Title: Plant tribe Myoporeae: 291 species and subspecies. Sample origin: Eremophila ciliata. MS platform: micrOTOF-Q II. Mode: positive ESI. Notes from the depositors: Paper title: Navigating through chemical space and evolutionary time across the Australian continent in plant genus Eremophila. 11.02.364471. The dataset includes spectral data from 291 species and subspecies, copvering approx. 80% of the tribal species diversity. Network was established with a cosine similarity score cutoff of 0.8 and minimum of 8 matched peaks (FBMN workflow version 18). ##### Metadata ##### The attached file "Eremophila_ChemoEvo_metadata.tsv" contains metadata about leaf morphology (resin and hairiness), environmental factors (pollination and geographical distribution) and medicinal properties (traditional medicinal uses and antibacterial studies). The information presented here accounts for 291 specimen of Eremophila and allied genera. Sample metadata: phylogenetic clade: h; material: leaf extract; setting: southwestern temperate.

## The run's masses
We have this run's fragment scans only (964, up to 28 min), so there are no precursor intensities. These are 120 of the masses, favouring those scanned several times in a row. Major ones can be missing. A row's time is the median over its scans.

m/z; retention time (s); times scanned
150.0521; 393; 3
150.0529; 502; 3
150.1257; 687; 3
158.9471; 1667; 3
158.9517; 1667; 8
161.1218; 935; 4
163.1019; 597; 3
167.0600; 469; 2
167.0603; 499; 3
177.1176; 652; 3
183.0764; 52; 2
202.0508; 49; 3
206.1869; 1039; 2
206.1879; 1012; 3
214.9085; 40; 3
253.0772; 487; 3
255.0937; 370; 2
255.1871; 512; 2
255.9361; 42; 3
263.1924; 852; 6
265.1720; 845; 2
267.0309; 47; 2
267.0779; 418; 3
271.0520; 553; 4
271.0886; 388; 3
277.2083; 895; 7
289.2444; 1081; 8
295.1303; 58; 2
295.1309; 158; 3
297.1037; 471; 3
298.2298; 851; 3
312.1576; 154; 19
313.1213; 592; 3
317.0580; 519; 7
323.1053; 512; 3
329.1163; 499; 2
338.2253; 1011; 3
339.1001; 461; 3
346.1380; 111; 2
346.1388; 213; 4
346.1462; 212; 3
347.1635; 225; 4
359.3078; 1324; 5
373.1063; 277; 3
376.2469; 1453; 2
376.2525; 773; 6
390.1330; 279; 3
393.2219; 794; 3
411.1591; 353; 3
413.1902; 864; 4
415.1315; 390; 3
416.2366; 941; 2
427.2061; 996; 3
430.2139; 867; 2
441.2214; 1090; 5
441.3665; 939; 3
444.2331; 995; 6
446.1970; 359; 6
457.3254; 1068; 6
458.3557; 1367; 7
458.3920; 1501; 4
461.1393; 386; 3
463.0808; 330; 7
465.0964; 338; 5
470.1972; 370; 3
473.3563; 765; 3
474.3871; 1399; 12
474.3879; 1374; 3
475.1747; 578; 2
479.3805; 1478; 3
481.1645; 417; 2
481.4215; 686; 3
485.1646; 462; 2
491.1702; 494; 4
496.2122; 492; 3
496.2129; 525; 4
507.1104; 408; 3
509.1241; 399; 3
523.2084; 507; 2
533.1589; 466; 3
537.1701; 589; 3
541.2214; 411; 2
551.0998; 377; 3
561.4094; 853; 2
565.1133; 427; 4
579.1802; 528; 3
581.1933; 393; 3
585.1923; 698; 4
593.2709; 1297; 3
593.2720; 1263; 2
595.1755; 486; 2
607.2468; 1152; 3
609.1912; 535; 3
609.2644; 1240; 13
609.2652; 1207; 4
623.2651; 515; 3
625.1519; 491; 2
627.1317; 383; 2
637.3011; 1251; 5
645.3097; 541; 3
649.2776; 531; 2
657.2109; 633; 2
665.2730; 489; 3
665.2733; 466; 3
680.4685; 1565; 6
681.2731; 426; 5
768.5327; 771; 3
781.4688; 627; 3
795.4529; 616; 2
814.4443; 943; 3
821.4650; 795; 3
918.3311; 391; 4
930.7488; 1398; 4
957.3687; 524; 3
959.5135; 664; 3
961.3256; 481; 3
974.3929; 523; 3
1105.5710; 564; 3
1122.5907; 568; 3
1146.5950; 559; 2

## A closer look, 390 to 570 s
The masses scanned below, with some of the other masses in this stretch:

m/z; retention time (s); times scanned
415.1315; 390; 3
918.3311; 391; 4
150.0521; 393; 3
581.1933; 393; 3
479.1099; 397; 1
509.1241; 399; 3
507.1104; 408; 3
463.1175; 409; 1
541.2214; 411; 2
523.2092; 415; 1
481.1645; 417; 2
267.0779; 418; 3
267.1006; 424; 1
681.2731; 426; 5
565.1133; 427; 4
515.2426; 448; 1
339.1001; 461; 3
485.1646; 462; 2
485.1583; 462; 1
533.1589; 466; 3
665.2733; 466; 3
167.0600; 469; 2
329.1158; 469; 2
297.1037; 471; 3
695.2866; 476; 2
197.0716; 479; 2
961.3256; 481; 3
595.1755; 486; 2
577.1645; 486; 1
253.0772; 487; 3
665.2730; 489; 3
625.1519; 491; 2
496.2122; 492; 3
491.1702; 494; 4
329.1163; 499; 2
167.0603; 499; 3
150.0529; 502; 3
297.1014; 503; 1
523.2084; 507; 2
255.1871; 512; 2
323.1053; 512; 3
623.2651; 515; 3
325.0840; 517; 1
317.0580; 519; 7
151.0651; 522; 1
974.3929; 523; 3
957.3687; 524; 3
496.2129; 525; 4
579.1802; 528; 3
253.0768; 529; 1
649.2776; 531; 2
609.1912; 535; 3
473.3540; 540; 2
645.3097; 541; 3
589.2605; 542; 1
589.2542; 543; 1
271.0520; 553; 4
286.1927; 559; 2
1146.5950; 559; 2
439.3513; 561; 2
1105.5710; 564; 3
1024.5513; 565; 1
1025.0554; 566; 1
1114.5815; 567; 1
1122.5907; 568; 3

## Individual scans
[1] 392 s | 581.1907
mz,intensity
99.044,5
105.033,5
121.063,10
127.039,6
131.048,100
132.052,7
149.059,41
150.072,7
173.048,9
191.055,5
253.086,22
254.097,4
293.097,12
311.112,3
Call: Best ion formula, uncertain: C27H33O14+. This scan alone may not settle the call. Estimated probability 0.74.
Peaks:
- m/z 99.044 C5H7O2+
- m/z 105.033 C7H5O+
- m/z 121.063 C8H9O+
- m/z 127.039 C6H7O3+
- m/z 131.048 C9H7O+
- m/z 149.059 C9H9O2+
- m/z 191.055 C7H11O6+
- m/z 253.086 C16H13O3+
- m/z 293.097 C22H13O+

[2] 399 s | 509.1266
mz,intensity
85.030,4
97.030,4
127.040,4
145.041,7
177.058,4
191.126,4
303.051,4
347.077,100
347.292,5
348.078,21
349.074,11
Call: Likely formula C23H24O13 ([M+H]+, ion C23H25O13+). Estimated probability 0.95. Class: Flavonoids.
Peaks:
- m/z 85.030 C4H5O2+
- m/z 97.030 C5H5O2+
- m/z 127.040 C6H7O3+
- m/z 303.051 C15H11O7+
- m/z 347.077 C17H15O8+

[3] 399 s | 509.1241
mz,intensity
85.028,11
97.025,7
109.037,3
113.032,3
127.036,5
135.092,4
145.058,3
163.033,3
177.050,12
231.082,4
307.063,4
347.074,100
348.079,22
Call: Likely formula C23H24O13 ([M+H]+, ion C23H25O13+). Estimated probability 0.94. Class: Flavonoids.
Peaks:
- m/z 85.028 C4H5O2+
- m/z 307.063 C11H15O10+
- m/z 347.074 C17H15O8+

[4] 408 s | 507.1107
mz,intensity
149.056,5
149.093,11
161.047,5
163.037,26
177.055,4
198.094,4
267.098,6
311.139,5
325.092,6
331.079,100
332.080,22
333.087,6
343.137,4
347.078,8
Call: Best ion formula, uncertain: C23H23O13+. Estimated probability 0.58.
Peaks:
- m/z 163.037 C9H7O3+
- m/z 177.055 C10H9O3+
- m/z 267.098 C17H15O3+
- m/z 325.092 C15H17O8+
- m/z 331.079 C17H15O7+
Ranked candidates for C23H22O13 [M+H]+:
- 7-GlcA tricin, COc1cc(-c2cc(=O)c3c(O)cc(OC4OC(C(=O)O)C(O)C(O)C4O)cc3o2)cc(OC)c1O: 0.11
- not listed: 0.89

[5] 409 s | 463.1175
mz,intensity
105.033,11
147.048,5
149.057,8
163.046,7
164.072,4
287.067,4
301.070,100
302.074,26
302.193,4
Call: Best ion formula, uncertain: C22H23O11+. This scan alone may not settle the call. Estimated probability 0.83.
Peaks:
- m/z 105.033 C7H5O+
- m/z 287.067 C19H11O3+
- m/z 301.070 C16H13O6+

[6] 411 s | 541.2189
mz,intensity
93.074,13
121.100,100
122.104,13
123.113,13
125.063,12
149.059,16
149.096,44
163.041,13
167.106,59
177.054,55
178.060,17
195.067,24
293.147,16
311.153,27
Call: Ion formula C26H37O12+; adduct and structure open. Estimated probability 0.92.
Peaks:
- m/z 121.100 C9H13+
- m/z 149.059 C9H9O2+
- m/z 149.096 C10H13O+
- m/z 163.041 C9H7O3+
- m/z 167.106 C10H15O2+
- m/z 177.054 C10H9O3+
- m/z 195.067 C10H11O4+

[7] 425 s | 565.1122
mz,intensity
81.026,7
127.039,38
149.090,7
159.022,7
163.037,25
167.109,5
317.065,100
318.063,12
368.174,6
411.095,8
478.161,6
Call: Best ion formula, uncertain: C25H25O15+. This scan alone may not settle the call. Estimated probability 0.77.
Peaks:
- m/z 127.039 C6H7O3+
- m/z 163.037 C9H7O3+
- m/z 317.065 C16H13O7+
- m/z 411.095 C18H19O11+

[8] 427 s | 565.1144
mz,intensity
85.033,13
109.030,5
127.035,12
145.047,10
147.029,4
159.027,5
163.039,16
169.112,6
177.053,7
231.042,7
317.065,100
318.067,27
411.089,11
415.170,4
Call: Best ion formula, uncertain: C25H25O15+. This scan alone may not settle the call. Estimated probability 0.78.
Peaks:
- m/z 147.029 C5H7O5+
- m/z 159.027 C6H7O5+
- m/z 163.039 C9H7O3+
- m/z 177.053 C10H9O3+
- m/z 317.065 C16H13O7+
- m/z 411.089 C18H19O11+

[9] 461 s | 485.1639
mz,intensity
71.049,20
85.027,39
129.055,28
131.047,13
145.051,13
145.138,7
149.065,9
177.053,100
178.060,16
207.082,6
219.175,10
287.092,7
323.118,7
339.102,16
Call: Ion formula C22H29O12+; adduct and structure open. Estimated probability 0.99.
Peaks:
- m/z 71.049 C4H7O+
- m/z 85.027 C4H5O2+
- m/z 129.055 C6H9O3+
- m/z 131.047 C9H7O+
- m/z 145.051 C6H9O4+
- m/z 177.053 C10H9O3+
- m/z 207.082 C15H11O+
- m/z 219.175 C15H23O+
- m/z 287.092 C16H15O5+

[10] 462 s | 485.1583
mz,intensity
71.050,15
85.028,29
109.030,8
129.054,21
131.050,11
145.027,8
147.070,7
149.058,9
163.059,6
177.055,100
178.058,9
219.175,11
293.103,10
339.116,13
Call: Ion formula C22H29O12+; adduct and structure open. Estimated probability 1.00.
Peaks:
- m/z 71.050 C4H7O+
- m/z 85.028 C4H5O2+
- m/z 129.054 C6H9O3+
- m/z 131.050 C9H7O+
- m/z 145.027 C9H5O2+
- m/z 149.058 C9H9O2+
- m/z 163.059 C6H11O5+
- m/z 177.055 C10H9O3+
- m/z 219.175 C15H23O+
- m/z 293.103 C15H17O6+

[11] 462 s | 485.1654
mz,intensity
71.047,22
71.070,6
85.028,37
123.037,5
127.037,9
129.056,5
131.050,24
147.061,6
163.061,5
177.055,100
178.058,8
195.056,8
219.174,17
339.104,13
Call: Likely formula C22H28O12 ([M+H]+, ion C22H29O12+). Estimated probability 0.83.
Peaks:
- m/z 71.047 C4H7O+
- m/z 85.028 C4H5O2+
- m/z 127.037 C6H7O3+
- m/z 131.050 C9H7O+
- m/z 163.061 C6H11O5+
- m/z 177.055 C10H9O3+
- m/z 219.174 C15H23O+
- m/z 339.104 C16H19O8+
Ranked candidates for C22H28O12 [M+H]+:
- Cc1cc(=O)oc2cc(OC3OC(COC4OC(C)C(O)C(O)C4O)C(O)C(O)C3O)ccc12: 0.21
- Cc1cccc2oc(=O)cc(OC3OC(COC4OC(C)C(O)C(O)C4O)C(O)C(O)C3O)c12: 0.17
- Cc1cc(=O)oc2cc(OC3OC(CO)C(O)C(OC4OC(C)C(O)C(O)C4O)C3O)ccc12: 0.04
- not listed: 0.58

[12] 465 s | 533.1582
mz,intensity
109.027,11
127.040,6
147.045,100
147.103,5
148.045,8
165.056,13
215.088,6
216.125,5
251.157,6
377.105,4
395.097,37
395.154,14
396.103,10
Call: Likely formula C26H28O12 ([M+H]+, ion C26H29O12+). This scan alone may not settle the call. Estimated probability 0.91.
Peaks:
- m/z 109.027 C6H5O2+
- m/z 127.040 C6H7O3+
- m/z 147.045 C9H7O2+
- m/z 147.103 C7H15O3+
- m/z 165.056 C9H9O3+
- m/z 215.088 C17H11+
- m/z 377.105 C15H21O11+
- m/z 395.097 C18H19O10+

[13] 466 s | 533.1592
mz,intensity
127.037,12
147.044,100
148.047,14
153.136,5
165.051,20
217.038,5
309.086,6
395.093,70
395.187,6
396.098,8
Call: Likely formula C26H28O12 ([M+H]+, ion C26H29O12+). Estimated probability 0.92. Class: Cinnamic acids and derivatives. This scan alone may not settle the call.
Peaks:
- m/z 127.037 C6H7O3+
- m/z 147.044 C9H7O2+
- m/z 395.093 C18H19O10+

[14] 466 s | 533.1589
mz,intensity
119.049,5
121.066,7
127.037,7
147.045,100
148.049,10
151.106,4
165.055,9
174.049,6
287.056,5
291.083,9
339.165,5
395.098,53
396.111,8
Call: Likely formula C26H28O12 ([M+H]+, ion C26H29O12+). Estimated probability 0.96. Class: Cinnamic acids and derivatives.
Peaks:
- m/z 119.049 C8H7O+
- m/z 121.066 C8H9O+
- m/z 147.045 C9H7O2+
- m/z 165.055 C9H9O3+
- m/z 287.056 C15H11O6+
- m/z 395.098 C18H19O10+

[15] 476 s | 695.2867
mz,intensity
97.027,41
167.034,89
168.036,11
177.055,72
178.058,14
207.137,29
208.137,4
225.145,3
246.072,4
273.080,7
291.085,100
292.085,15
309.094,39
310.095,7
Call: Best ion formula, uncertain: C34H47O15+. Estimated probability 0.70.
Peaks:
- m/z 97.027 C5H5O2+
- m/z 167.034 C8H7O4+
- m/z 177.055 C10H9O3+
- m/z 207.137 C13H19O2+
- m/z 273.080 C8H17O10+
- m/z 291.085 C15H15O6+

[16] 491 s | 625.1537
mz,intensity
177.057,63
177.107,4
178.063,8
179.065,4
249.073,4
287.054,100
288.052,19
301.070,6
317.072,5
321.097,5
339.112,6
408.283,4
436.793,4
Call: [M+H]+ of C31H28O14; a weak lead is COc1cc(C=CC(=O)OCC2OC(Oc3cc(O)c4c(=O)cc(-c5ccc(O)c(O)c5)oc4c3)C(O)C(O)C2O)ccc1O or something close to it. Estimated probability 0.52. Class: Flavonoids.
Peaks:
- m/z 287.054 C15H11O6+
- m/z 301.070 C16H13O6+
- m/z 317.072 C9H17O12+
- m/z 321.097 C16H17O7+
Ranked candidates for C31H28O14 [M+H]+:
- COc1cc(C=CC(=O)OCC2OC(Oc3cc(O)c4c(=O)cc(-c5ccc(O)c(O)c5)oc4c3)C(O)C(O)C2O)ccc1O: 0.11
- not listed: 0.89

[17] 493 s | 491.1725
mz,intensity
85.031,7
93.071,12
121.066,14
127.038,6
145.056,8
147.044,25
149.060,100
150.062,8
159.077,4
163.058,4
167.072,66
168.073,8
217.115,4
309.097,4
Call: Likely formula C21H30O13 ([M+H]+, ion C21H31O13+). Estimated probability 0.71.
Peaks:
- m/z 93.071 C7H9+
- m/z 121.066 C8H9O+
- m/z 127.038 C6H7O3+
- m/z 147.044 C9H7O2+
- m/z 149.060 C9H9O2+
- m/z 167.072 C9H11O3+

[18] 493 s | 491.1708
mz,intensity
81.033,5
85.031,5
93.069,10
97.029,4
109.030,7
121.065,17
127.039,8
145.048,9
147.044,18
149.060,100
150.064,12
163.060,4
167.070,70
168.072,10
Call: Ion formula C21H31O13+; adduct and structure open. Estimated probability 0.95.
Peaks:
- m/z 81.033 C5H5O+
- m/z 93.069 C7H9+
- m/z 97.029 C5H5O2+
- m/z 109.030 C6H5O2+
- m/z 121.065 C8H9O+
- m/z 127.039 C6H7O3+
- m/z 145.048 C6H9O4+
- m/z 147.044 C9H7O2+
- m/z 149.060 C9H9O2+
- m/z 167.070 C9H11O3+

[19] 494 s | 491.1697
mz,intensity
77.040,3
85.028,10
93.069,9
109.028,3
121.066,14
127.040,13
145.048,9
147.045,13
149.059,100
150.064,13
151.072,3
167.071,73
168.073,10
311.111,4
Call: Ion formula C21H31O13+; adduct and structure open. This scan alone may not settle the call. Estimated probability 0.92.
Peaks:
- m/z 85.028 C4H5O2+
- m/z 93.069 C7H9+
- m/z 121.066 C8H9O+
- m/z 127.040 C6H7O3+
- m/z 145.048 C6H9O4+
- m/z 147.045 C9H7O2+
- m/z 149.059 C9H9O2+
- m/z 167.071 C9H11O3+
- m/z 311.111 C15H19O7+

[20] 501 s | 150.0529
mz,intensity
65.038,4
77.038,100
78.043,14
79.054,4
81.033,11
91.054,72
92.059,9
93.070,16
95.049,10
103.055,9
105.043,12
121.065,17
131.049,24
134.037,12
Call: Best ion formula, uncertain: C8H8NO2+. This scan alone may not settle the call. Estimated probability 0.55.
Peaks:
- m/z 65.038 C5H5+ (C3H3NO2 lost)
- m/z 77.038 C6H5+ (C2H3NO2 lost)
- m/z 79.054 C6H7+ (C2HNO2 lost)
- m/z 81.033 C5H5O+ (C3H3NO lost)
- m/z 91.054 C7H7+ (CHNO2 lost)
- m/z 95.049 C6H7O+ (C2HNO lost)

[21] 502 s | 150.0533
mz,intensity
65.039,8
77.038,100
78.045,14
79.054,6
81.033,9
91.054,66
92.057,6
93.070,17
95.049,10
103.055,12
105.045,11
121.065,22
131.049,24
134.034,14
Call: Best ion formula, uncertain: C8H8NO2+. This scan alone may not settle the call. Estimated probability 0.59.
Peaks:
- m/z 65.039 C5H5+ (C3H3NO2 lost)
- m/z 77.038 C6H5+ (C2H3NO2 lost)
- m/z 79.054 C6H7+ (C2HNO2 lost)
- m/z 81.033 C5H5O+ (C3H3NO lost)
- m/z 91.054 C7H7+ (CHNO2 lost)
- m/z 95.049 C6H7O+ (C2HNO lost)

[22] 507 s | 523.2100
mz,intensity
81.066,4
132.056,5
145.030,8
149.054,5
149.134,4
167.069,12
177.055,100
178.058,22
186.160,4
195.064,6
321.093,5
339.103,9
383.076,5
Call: Best ion formula, uncertain: C26H35O11+. Estimated probability 0.68.
Peaks:
- m/z 149.134 C11H17+
- m/z 167.069 C9H11O3+
- m/z 177.055 C10H9O3+
- m/z 195.064 C10H11O4+
- m/z 321.093 C16H17O7+
Ranked candidates for C26H34O11 [M+H]+:
- COc1cc(C=CC(=O)OCC2OC(OCC3=CC(=O)CC(C)(C)C3CO)C(O)C(O)C2O)ccc1O: 0.12
- not listed: 0.88

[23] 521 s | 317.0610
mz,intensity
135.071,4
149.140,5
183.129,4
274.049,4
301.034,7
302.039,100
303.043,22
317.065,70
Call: Ion formula C16H13O7+; adduct and structure open. Estimated probability 1.00.
Peaks:
- m/z 301.034 C15H9O7+ (CH4 lost)
- m/z 317.065 C16H13O7+ precursor

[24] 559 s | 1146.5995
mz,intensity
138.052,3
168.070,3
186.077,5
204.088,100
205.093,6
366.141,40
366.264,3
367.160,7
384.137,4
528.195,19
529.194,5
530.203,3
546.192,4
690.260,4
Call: Best ion formula, uncertain: C56H92NO23+. Another ion of the same compound would help confirm this. Estimated probability 0.89.
Peaks:
- m/z 186.077 C8H12NO4+
- m/z 204.088 C8H14NO5+
- m/z 366.141 C14H24NO10+
- m/z 367.160 C15H27O10+

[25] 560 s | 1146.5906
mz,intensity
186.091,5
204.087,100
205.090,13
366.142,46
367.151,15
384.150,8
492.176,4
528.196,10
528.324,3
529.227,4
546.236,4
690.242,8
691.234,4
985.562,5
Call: Best ion formula, uncertain: C56H92NO23+. Another ion of the same compound would help confirm this. Estimated probability 0.68.
Peaks:
- m/z 186.091 C12H12NO+
- m/z 204.087 C8H14NO5+
- m/z 366.142 C14H24NO10+
- m/z 384.150 C14H26NO11+
- m/z 690.242 C26H44NO20+

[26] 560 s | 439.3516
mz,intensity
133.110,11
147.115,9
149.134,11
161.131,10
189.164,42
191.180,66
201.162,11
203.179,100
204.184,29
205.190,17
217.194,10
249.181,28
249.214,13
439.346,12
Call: Best ion formula, uncertain: C30H47O2+. Possibly formed in the source. Estimated probability 0.81.
Peaks:
- m/z 147.115 C11H15+
- m/z 161.131 C12H17+
- m/z 189.164 C14H21+
- m/z 191.180 C14H23+
- m/z 201.162 C15H21+
- m/z 203.179 C15H23+
- m/z 217.194 C16H25+

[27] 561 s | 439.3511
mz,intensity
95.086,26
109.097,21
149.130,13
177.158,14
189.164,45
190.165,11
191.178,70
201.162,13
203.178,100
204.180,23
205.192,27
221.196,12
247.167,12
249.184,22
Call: Best ion formula, uncertain: C30H47O2+. Possibly formed in the source. Estimated probability 0.77.
Peaks:
- m/z 95.086 C7H11+
- m/z 149.130 C11H17+
- m/z 189.164 C14H21+
- m/z 191.178 C14H23+
- m/z 201.162 C15H21+
- m/z 203.178 C15H23+
- m/z 205.192 C15H25+
- m/z 247.167 C16H23O2+
- m/z 249.184 C16H25O2+

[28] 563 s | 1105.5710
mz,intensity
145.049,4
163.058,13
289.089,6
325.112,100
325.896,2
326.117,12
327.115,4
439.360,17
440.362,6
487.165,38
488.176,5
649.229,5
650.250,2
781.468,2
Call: Likely formula C54H88O23 ([M+H]+, ion C54H89O23+). Estimated probability 0.87. Class: Prenol lipids.
Peaks:
- m/z 145.049 C6H9O4+
- m/z 163.058 C6H11O5+
- m/z 289.089 C12H17O8+
- m/z 325.112 C12H21O10+
- m/z 439.360 C30H47O2+
- m/z 649.229 C28H41O17+
Ranked candidates for C54H88O23 [M+H]+:
- Calenduloside D, CC1(C)CCC2(C(=O)OC3OC(CO)C(O)C(O)C3O)CCC3(C)C(=CCC4C5(C)CCC(OC6OC(CO)C(O)C(OC7OC(CO)C(O)C(O)C7O)C6OC6OC(CO)C(O)C(O)C6O)C(C)(C)C5CCC43C)C2C1: 0.21
- not listed: 0.79

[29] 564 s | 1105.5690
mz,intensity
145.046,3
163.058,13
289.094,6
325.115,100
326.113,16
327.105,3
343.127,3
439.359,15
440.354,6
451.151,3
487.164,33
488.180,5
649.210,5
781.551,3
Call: Likely formula C54H88O23 ([M+H]+, ion C54H89O23+). Estimated probability 0.86. Class: Prenol lipids.
Peaks:
- m/z 163.058 C6H11O5+
- m/z 289.094 C12H17O8+
- m/z 325.115 C12H21O10+
- m/z 439.359 C30H47O2+
- m/z 649.210 C20H41O23+
Ranked candidates for C54H88O23 [M+H]+:
- Calenduloside D, CC1(C)CCC2(C(=O)OC3OC(CO)C(O)C(O)C3O)CCC3(C)C(=CCC4C5(C)CCC(OC6OC(CO)C(O)C(OC7OC(CO)C(O)C(O)C7O)C6OC6OC(CO)C(O)C(O)C6O)C(C)(C)C5CCC43C)C2C1: 0.21
- not listed: 0.79

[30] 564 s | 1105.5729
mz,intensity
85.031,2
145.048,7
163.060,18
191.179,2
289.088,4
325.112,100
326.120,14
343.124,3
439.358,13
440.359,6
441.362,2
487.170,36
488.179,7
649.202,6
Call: Likely formula C54H88O23 ([M+H]+, ion C54H89O23+). Estimated probability 0.87.
Peaks:
- m/z 145.048 C6H9O4+
- m/z 163.060 C6H11O5+
- m/z 325.112 C12H21O10+
- m/z 439.358 C30H47O2+
Ranked candidates for C54H88O23 [M+H]+:
- Calenduloside D, CC1(C)CCC2(C(=O)OC3OC(CO)C(O)C(O)C3O)CCC3(C)C(=CCC4C5(C)CCC(OC6OC(CO)C(O)C(OC7OC(CO)C(O)C(O)C7O)C6OC6OC(CO)C(O)C(O)C6O)C(C)(C)C5CCC43C)C2C1: 0.21
- not listed: 0.79

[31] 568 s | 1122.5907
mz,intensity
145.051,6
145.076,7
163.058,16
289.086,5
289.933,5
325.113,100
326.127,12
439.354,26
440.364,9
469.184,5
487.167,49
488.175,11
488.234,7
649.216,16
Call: Appears at about the same time as scan 28, and the two masses fit one molecule, C54H88O23, as [M+H]+ there and [M+NH4]+ here. That would make the ion C54H92NO23+.
Peaks:
- m/z 145.051 C6H9O4+
- m/z 163.058 C6H11O5+
- m/z 289.086 C19H13O3+
- m/z 325.113 C12H21O10+
- m/z 439.354 C30H47O2+
- m/z 649.216 C24H41O20+

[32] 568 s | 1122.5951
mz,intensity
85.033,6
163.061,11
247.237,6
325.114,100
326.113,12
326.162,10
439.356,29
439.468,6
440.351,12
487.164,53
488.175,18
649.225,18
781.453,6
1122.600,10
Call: Appears at about the same time as scan 28, and the two masses fit one molecule, C54H88O23, as [M+H]+ there and [M+NH4]+ here. That would make the ion C54H92NO23+.
Peaks:
- m/z 163.061 C6H11O5+
- m/z 325.114 C12H21O10+
- m/z 326.162 C16H24NO6+
- m/z 439.356 C30H47O2+
- m/z 440.351 C29H46NO2+
- m/z 781.453 C38H69O16+
- m/z 1122.600 C54H92NO23+ precursor

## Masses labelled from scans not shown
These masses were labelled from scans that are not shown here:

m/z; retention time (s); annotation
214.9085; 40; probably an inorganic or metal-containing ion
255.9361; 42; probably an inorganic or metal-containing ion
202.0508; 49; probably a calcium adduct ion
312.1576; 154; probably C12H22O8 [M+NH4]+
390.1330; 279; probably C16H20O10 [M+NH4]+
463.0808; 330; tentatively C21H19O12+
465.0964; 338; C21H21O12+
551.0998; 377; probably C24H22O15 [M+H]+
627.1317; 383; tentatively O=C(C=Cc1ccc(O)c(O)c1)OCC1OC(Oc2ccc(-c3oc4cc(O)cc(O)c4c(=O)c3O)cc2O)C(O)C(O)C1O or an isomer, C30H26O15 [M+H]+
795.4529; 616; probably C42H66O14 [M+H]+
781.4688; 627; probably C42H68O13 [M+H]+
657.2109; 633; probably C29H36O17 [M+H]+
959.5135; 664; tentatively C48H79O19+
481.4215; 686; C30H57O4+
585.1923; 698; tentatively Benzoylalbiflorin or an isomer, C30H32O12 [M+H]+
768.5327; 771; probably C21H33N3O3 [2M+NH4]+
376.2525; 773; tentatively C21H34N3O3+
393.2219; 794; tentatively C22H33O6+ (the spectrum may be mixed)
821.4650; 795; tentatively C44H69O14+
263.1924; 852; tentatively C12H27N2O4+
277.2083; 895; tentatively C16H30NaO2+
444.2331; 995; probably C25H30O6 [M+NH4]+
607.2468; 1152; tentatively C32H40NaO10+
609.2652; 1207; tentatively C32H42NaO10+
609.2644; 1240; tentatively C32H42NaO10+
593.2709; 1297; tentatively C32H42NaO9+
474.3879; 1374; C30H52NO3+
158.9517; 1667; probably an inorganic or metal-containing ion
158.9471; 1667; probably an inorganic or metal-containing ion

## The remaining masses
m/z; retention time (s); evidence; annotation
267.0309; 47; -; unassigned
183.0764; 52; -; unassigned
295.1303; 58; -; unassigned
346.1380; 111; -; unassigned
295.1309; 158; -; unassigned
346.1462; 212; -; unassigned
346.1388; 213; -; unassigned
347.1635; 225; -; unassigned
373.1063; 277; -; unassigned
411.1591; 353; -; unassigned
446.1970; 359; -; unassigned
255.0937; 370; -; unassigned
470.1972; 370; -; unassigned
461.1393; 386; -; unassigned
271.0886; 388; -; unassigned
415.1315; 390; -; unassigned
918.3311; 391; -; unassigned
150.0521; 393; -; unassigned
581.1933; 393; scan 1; tentatively C27H33O14+
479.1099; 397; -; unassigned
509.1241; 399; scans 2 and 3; probably C23H24O13 [M+H]+
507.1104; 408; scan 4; tentatively C23H23O13+
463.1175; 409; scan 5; tentatively C22H23O11+
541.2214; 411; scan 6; C26H37O12+
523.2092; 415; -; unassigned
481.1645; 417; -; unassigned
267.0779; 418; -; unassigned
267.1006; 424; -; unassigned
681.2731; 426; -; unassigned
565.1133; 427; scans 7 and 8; tentatively C25H25O15+
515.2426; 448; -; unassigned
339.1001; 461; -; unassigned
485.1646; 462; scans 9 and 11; probably C22H28O12 [M+H]+
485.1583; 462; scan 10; C22H29O12+
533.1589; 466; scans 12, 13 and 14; probably C26H28O12 [M+H]+
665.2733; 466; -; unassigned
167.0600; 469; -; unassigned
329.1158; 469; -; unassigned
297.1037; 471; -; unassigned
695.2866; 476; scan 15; tentatively C34H47O15+
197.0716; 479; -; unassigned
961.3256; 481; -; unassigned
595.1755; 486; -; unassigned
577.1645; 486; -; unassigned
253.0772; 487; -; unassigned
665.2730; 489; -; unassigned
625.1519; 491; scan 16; tentatively COc1cc(C=CC(=O)OCC2OC(Oc3cc(O)c4c(=O)cc(-c5ccc(O)c(O)c5)oc4c3)C(O)C(O)C2O)ccc1O or an isomer, C31H28O14 [M+H]+
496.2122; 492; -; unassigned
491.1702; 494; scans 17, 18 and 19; probably C21H30O13 [M+H]+
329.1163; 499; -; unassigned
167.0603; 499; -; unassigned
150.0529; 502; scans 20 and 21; tentatively C8H8NO2+
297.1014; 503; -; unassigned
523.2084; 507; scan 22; tentatively C26H35O11+
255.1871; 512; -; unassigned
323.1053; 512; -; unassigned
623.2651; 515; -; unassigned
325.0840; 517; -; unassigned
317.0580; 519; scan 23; C16H13O7+
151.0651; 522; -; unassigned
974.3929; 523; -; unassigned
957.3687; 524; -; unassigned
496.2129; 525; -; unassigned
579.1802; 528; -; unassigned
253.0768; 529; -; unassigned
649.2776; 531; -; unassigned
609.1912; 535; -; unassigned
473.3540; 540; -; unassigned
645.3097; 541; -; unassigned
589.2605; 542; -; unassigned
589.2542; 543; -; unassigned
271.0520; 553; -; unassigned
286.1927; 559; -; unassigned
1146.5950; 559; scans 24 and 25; tentatively C56H92NO23+
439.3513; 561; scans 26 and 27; tentatively C30H47O2+
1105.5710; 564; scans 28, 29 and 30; probably C54H88O23 [M+H]+
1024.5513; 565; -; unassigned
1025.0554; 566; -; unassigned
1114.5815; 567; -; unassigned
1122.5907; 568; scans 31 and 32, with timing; probably [M+NH4]+ of the molecule that gives 1105.5710 (C54H88O23)
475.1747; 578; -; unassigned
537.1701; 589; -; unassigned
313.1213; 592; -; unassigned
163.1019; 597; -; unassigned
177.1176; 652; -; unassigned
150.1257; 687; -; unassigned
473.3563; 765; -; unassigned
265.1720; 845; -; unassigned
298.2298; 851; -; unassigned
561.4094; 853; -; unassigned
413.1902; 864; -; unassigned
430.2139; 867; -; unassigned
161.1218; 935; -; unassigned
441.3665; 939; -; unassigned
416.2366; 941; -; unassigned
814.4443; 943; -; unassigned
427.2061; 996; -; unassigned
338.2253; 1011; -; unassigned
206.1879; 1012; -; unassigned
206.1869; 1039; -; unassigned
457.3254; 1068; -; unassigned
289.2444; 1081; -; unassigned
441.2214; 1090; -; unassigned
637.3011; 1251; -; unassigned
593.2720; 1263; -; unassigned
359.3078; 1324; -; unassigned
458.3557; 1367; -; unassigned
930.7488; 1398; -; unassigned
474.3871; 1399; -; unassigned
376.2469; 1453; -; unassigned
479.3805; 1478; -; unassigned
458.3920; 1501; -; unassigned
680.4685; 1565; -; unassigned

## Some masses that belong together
- At 564 s, 2 masses probably come from one molecule, C54H88O23: 1105.5710 [M+H]+ and 1122.5907 [M+NH4]+.